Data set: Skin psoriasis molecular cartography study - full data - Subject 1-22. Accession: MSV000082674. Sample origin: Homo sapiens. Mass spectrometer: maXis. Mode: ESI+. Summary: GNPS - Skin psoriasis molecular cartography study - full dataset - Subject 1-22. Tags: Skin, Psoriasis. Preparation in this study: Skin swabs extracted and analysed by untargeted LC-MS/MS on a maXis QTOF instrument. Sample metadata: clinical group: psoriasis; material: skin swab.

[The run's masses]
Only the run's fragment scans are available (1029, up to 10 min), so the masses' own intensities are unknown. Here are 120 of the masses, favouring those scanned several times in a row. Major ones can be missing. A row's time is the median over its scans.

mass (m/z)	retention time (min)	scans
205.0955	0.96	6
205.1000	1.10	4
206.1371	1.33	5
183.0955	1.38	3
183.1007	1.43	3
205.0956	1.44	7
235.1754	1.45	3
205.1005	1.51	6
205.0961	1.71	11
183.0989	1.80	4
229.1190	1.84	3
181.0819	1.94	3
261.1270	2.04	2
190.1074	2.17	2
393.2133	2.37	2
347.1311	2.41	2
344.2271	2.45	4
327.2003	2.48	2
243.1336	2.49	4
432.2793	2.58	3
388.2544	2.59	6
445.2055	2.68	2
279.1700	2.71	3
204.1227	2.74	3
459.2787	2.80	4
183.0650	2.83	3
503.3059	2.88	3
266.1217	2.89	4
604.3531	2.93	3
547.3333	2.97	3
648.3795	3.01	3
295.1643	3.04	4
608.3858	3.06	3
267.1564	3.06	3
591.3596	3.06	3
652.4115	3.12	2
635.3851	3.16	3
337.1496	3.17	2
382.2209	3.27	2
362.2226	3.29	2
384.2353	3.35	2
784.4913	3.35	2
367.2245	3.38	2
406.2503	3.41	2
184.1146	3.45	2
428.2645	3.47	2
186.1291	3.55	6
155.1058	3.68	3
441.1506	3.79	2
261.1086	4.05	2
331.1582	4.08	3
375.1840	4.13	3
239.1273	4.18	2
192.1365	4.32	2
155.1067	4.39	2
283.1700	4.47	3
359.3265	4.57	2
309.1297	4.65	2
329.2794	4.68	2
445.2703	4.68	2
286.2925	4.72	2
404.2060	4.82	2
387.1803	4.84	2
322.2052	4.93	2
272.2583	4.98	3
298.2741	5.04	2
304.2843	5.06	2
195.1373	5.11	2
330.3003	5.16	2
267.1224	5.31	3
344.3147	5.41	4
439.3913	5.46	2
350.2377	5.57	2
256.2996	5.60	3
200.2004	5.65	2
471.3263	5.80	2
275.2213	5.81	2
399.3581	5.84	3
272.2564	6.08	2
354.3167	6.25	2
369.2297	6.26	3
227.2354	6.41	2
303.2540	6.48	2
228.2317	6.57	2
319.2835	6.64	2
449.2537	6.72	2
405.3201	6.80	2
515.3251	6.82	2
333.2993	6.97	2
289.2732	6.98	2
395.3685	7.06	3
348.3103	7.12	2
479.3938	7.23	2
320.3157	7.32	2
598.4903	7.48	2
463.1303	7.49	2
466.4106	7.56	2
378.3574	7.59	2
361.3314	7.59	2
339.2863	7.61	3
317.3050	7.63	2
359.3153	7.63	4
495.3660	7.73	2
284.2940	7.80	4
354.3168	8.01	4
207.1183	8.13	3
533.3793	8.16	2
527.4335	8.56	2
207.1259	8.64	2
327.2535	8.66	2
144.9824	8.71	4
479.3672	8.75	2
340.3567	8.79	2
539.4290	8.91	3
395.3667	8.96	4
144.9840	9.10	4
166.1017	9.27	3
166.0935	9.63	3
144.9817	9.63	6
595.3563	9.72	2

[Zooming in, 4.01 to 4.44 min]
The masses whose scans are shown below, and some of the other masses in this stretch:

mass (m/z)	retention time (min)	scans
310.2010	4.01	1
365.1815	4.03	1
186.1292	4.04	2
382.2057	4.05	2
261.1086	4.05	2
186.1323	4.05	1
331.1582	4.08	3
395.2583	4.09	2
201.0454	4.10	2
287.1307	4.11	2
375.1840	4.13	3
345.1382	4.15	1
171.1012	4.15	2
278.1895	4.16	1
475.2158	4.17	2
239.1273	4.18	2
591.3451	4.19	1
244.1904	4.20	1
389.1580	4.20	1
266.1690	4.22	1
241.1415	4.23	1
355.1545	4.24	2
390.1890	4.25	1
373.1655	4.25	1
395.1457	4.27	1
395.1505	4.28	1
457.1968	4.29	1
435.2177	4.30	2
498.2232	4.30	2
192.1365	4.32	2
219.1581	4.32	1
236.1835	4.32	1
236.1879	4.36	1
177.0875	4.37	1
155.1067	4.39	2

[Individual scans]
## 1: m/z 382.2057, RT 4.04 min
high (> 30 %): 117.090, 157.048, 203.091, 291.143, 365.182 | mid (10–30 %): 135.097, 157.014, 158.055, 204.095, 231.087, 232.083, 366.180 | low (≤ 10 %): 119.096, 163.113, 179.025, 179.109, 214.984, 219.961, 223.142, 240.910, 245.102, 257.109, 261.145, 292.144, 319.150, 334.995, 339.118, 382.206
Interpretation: Likely formula C16H28O9 ([M+NH4]+, ion C16H32NO9+). (p = 0.91).
Annotated peaks: 117.090 C6H13O2+; 157.014 C6H5O5+; 157.048 C7H9O4+; 163.113 C11H15O+; 203.091 C9H15O5+; 291.143 C13H23O7+ (loss of C3H9NO2); 365.182 C16H29O9+ (loss of NH3); 382.206 C16H32NO9+ precursor

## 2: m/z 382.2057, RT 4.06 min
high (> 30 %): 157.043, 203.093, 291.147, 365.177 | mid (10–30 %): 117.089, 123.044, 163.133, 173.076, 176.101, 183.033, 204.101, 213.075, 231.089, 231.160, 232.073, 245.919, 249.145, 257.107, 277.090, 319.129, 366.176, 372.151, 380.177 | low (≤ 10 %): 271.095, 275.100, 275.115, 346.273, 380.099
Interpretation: Composition C16H32NO9+; not identified further. A better scan would help confirm this.

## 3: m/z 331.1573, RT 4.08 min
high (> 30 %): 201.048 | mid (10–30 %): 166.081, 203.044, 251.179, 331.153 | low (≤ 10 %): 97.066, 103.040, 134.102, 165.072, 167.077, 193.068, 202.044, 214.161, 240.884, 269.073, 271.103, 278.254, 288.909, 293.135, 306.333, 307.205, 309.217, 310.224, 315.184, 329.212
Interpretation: Likely formula C19H23ClN2O ([M+H]+, ion C19H24ClN2O+). (p = 0.87). Class: Benzene and substituted derivatives. A better scan would help confirm this.
Candidates for C19H23ClN2O [M+H]+, with the chance of each: 2-[4-[(4-chlorophenyl)-phenylmethyl]piperazin-1-yl]ethanol, OCCN1CCN(C(c2ccccc2)c2ccc(Cl)cc2)CC1: 12%; 1-[4-[(4-chlorophenyl)-phenylmethyl]piperazin-1-yl]ethanol, CC(O)N1CCN(C(c2ccccc2)c2ccc(Cl)cc2)CC1: 3%; other: 85%
Annotated peaks: 201.048 C13H10Cl+; 251.179 C19H23+ (loss of HClN2O); 331.153 C19H24ClN2O+ precursor

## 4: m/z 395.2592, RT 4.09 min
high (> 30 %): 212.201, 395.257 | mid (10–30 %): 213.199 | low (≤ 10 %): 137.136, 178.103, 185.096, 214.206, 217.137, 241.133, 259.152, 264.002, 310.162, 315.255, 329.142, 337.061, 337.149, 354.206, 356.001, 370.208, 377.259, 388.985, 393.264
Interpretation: Best ion formula, uncertain: C18H39N2O5S+. A better scan would help confirm this. (p = 0.69).
Candidates for C18H38N2O5S [M+H]+, with the chance of each: CCCCCCCCCC(=O)NCCC[N+](C)(C)CC(O)CS(=O)(=O)[O-]: 23%; other: 77%
Annotated peaks: 212.201 C13H26NO+; 395.257 C18H39N2O5S+ precursor

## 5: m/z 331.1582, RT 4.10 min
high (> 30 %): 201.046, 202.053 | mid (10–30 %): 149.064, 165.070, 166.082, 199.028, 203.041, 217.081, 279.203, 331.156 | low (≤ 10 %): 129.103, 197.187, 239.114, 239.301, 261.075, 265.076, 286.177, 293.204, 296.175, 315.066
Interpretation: Likely formula C19H23ClN2O ([M+H]+, ion C19H24ClN2O+). A better scan would help confirm this. (p = 0.84).
Candidates for C19H23ClN2O [M+H]+, with the chance of each: 2-[4-[(4-chlorophenyl)-phenylmethyl]piperazin-1-yl]ethanol, OCCN1CCN(C(c2ccccc2)c2ccc(Cl)cc2)CC1: 12%; 1-[4-[(4-chlorophenyl)-phenylmethyl]piperazin-1-yl]ethanol, CC(O)N1CCN(C(c2ccccc2)c2ccc(Cl)cc2)CC1: 3%; other: 85%
Annotated peaks: 129.103 C6H13N2O+; 165.070 C13H9+; 201.046 C13H10Cl+; 202.053 C13H11Cl+•; 331.156 C19H24ClN2O+ precursor

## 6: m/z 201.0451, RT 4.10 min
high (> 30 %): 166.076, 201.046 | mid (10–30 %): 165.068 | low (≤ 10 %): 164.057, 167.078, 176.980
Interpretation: Best ion formula, uncertain: C13H10Cl+. (p = 0.54).
Annotated peaks: 165.068 C13H9+ (loss of HCl); 166.076 C13H10+•; 201.046 C13H10Cl+ precursor

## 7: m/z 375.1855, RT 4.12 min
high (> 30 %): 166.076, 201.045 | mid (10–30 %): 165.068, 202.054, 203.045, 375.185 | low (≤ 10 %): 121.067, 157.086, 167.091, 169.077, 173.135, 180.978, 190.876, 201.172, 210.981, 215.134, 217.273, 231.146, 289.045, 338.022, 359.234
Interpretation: Best ion formula, uncertain: C21H28ClN2O2+. A better scan would help confirm this.

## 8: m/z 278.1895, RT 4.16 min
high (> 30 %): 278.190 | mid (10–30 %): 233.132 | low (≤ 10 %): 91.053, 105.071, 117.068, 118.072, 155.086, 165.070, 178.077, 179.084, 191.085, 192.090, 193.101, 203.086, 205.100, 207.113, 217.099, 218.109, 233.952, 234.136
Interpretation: Composition C20H24N+; not identified further. (p = 1.00). Class: Dibenzocycloheptenes.
Annotated peaks: 91.053 C7H7+; 105.071 C8H9+; 155.086 C12H11+; 179.084 C14H11+ (loss of C6H13N); 191.085 C15H11+ (loss of C5H13N); 193.101 C15H13+ (loss of C5H11N); 205.100 C16H13+ (loss of C4H11N); 218.109 C17H14+•; 233.132 C18H17+ (loss of C2H7N); 278.190 C20H24N+ precursor

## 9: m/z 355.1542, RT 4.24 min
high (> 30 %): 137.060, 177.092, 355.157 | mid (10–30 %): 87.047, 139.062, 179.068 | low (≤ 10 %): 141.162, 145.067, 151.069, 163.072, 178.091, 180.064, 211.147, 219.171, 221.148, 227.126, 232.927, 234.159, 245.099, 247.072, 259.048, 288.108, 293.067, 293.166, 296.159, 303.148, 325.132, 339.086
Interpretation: Likely formula C21H22O5 ([M+H]+, ion C21H23O5+). A better scan would help confirm this. (p = 0.83).
Candidates for C21H24O6 [M+H-H2O]+, with the chance of each: arctigenin, COc1cc(CC2C(=O)OCC2Cc2ccc(OC)c(OC)c2)ccc1O: 15%; 5-hydroxy-1,7-bis(4-hydroxy-3-methoxyphenyl)hept-4-en-3-one, COc1cc(CCC(=O)C=C(O)CCc2ccc(O)c(OC)c2)ccc1O: 4%; other: 81%
Annotated peaks: 137.060 C8H9O2+; 177.092 C11H13O2+; 211.147 C16H19+; 355.157 C21H23O5+ precursor

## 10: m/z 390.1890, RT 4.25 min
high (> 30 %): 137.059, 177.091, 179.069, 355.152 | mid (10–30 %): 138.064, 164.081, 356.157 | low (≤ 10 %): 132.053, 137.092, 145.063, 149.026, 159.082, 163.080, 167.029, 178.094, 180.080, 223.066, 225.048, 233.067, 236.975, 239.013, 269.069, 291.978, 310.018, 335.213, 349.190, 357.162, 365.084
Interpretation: Tentatively Tetrahydrocurcumin, COc1cc(CCC(=O)CC(=O)CCc2ccc(O)c(OC)c2)ccc1O (C21H24O6, [M+NH4]+). (p = 0.62). Class: Diarylheptanoids.
Candidates for C21H24O6 [M+NH4]+, with the chance of each: Tetrahydrocurcumin, COc1cc(CCC(=O)CC(=O)CCc2ccc(O)c(OC)c2)ccc1O: 62%; COc1ccc(CCC(=O)CC(=O)CCc2ccc(O)c(OC)c2)cc1O: 13%; 1,7-bis(3-hydroxy-4-methoxyphenyl)heptane-3,5-dione, COc1ccc(CCC(=O)CC(=O)CCc2ccc(OC)c(O)c2)cc1O: 9%; COc1cc(CCC(=O)CC(=O)CCc2ccc(O)c(CO)c2)ccc1O: 3%; other: 13%
Annotated peaks: 137.059 C8H9O2+; 145.063 C10H9O+; 159.082 C11H11O+; 177.091 C11H13O2+; 179.069 C10H11O3+; 180.080 C13H10N+; 355.152 C21H23O5+ (loss of H2O + NH3)

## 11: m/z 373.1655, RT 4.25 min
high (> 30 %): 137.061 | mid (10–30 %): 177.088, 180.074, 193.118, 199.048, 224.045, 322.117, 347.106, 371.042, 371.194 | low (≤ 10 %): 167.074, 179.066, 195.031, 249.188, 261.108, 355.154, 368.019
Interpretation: Best ion formula, uncertain: C21H25O6+. Another ion of the same compound would help confirm this.

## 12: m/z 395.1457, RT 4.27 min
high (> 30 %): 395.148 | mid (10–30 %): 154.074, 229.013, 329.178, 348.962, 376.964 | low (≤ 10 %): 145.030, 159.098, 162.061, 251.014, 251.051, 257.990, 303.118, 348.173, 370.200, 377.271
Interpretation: Appears at about the same time as scan 10, and together they fit one molecule, C21H24O6, as [M+NH4]+ there and [M+Na]+ here. The ion is then C21H24NaO6+.

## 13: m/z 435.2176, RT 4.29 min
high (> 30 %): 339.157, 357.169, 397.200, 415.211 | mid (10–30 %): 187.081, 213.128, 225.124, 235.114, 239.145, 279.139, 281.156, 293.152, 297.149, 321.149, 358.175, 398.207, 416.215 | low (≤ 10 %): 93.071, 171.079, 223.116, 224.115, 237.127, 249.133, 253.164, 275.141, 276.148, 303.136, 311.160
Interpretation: Tentatively Triamcinolone acetonide, CC1(C)OC2CC3C4CCC5=CC(=O)C=CC5(C)C4(F)C(O)CC3(C)C2(C(=O)CO)O1 (C24H31FO6, [M+H]+). (p = 0.69). Class: Steroids and steroid derivatives.
Candidates for C24H31FO6 [M+H]+, with the chance of each: Triamcinolone acetonide, CC1(C)OC2CC3C4CCC5=CC(=O)C=CC5(C)C4(F)C(O)CC3(C)C2(C(=O)CO)O1: 69%; other: 31%
Annotated peaks: 223.116 C9H19O6+; 235.114 C14H16FO2+; 249.133 C11H21O6+; 253.164 C11H25O6+; 279.139 C16H20FO3+; 281.156 C16H22FO3+; 293.152 C17H22FO3+; 303.136 C21H19O2+; 415.211 C24H31O6+ (loss of HF)

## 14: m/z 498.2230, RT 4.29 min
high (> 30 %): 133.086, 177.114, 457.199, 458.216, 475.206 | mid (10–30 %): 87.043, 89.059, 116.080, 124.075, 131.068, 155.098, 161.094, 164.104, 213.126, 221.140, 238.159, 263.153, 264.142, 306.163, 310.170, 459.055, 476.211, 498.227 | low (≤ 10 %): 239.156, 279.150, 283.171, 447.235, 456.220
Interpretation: Small ions: 89.059 C4H9O2+, 87.043 C4H7O2+. Commonly read as 89.059 (polyethylene glycol unit), though other structures fit.

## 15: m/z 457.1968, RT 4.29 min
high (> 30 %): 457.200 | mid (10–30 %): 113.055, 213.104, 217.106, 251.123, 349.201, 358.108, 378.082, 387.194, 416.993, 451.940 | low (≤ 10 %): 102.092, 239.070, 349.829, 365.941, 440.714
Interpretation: Comes out with scan 13, and together they fit one molecule, C24H31FO6, as [M+H]+ there and [M+Na]+ here. So this ion is probably C24H31FNaO6+.

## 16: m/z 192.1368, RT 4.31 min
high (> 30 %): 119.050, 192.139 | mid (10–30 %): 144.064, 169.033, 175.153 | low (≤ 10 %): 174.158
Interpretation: Composition C12H18NO+; not identified further. A better scan would help confirm this.

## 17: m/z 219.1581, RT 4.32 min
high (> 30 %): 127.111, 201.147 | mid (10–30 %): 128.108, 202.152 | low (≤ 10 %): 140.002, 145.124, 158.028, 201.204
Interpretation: Probably MG 8:0, C11H22O4, as [M+H]+. A better scan would help confirm this. (p = 0.75).
Annotated peaks: 127.111 C8H15O+ (loss of C3H8O3); 201.147 C11H21O3+ (loss of H2O)

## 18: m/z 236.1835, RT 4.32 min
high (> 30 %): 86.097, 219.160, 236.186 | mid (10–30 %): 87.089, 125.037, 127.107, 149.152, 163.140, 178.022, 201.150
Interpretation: Best ion formula, uncertain: C14H23N2O+. What was isolated is the M+1 isotope of that ion. (p = 0.68)

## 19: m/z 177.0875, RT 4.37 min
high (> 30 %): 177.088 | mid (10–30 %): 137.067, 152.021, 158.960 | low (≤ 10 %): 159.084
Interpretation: Best ion formula, uncertain: C9H14NaO2+. Another ion of the same compound would help confirm this.

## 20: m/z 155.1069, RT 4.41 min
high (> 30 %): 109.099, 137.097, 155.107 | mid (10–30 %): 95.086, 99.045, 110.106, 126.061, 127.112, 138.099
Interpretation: Composition C9H15O2+; not identified further. A better scan would help confirm this.

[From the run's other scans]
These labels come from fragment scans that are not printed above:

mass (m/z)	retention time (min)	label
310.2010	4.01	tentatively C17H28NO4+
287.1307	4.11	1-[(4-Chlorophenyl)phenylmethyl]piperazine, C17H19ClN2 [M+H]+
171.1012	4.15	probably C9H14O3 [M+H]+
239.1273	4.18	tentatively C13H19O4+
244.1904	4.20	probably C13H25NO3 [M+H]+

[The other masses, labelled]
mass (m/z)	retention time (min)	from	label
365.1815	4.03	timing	probably [M+H]+ of the molecule that gives 382.2057 (C16H28O9)
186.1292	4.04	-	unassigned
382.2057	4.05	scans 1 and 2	probably C16H28O9 [M+NH4]+
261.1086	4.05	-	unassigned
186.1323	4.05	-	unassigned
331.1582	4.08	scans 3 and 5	probably C19H23ClN2O [M+H]+
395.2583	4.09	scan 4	tentatively C18H39N2O5S+
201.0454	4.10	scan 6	tentatively C13H10Cl+
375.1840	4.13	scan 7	tentatively C21H28ClN2O2+
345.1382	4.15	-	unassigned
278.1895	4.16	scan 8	C20H24N+
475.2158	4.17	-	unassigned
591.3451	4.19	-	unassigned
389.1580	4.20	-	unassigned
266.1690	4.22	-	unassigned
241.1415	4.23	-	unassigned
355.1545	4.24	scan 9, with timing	probably [M+H-H2O]+ of the molecule that gives 390.1890 (tentatively Tetrahydrocurcumin)
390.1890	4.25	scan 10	tentatively Tetrahydrocurcumin, C21H24O6 [M+NH4]+
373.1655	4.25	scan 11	tentatively C21H25O6+
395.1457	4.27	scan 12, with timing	probably [M+Na]+ of the molecule that gives 390.1890 (tentatively Tetrahydrocurcumin)
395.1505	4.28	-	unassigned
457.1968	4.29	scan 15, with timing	probably [M+Na]+ of the molecule that gives 435.2177 (tentatively Triamcinolone acetonide)
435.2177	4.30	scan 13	tentatively Triamcinolone acetonide, C24H31FO6 [M+H]+
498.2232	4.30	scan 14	unassigned
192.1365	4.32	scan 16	probably C12H18NO+
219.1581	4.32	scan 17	likely MG 8:0, C11H22O4 [M+H]+
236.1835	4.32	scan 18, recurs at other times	perhaps an isotope peak of C14H23N2O+ (perhaps background, or a peak's tail)
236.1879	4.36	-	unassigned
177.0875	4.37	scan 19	tentatively C9H14NaO2+
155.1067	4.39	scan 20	probably C9H15O2+

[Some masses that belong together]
- At 4.05 min, 2 masses probably come from one molecule, C16H28O9: 382.2057 [M+NH4]+ and 365.1815 [M+H]+.
- At 4.25 min, 3 masses probably come from one molecule, tentatively Tetrahydrocurcumin (C21H24O6): 390.1890 [M+NH4]+, 395.1457 [M+Na]+ and 355.1545 [M+H-H2O]+.
- At 4.30 min, 2 masses probably come from one molecule, tentatively Triamcinolone acetonide (C24H31FO6): 435.2177 [M+H]+ and 457.1968 [M+Na]+.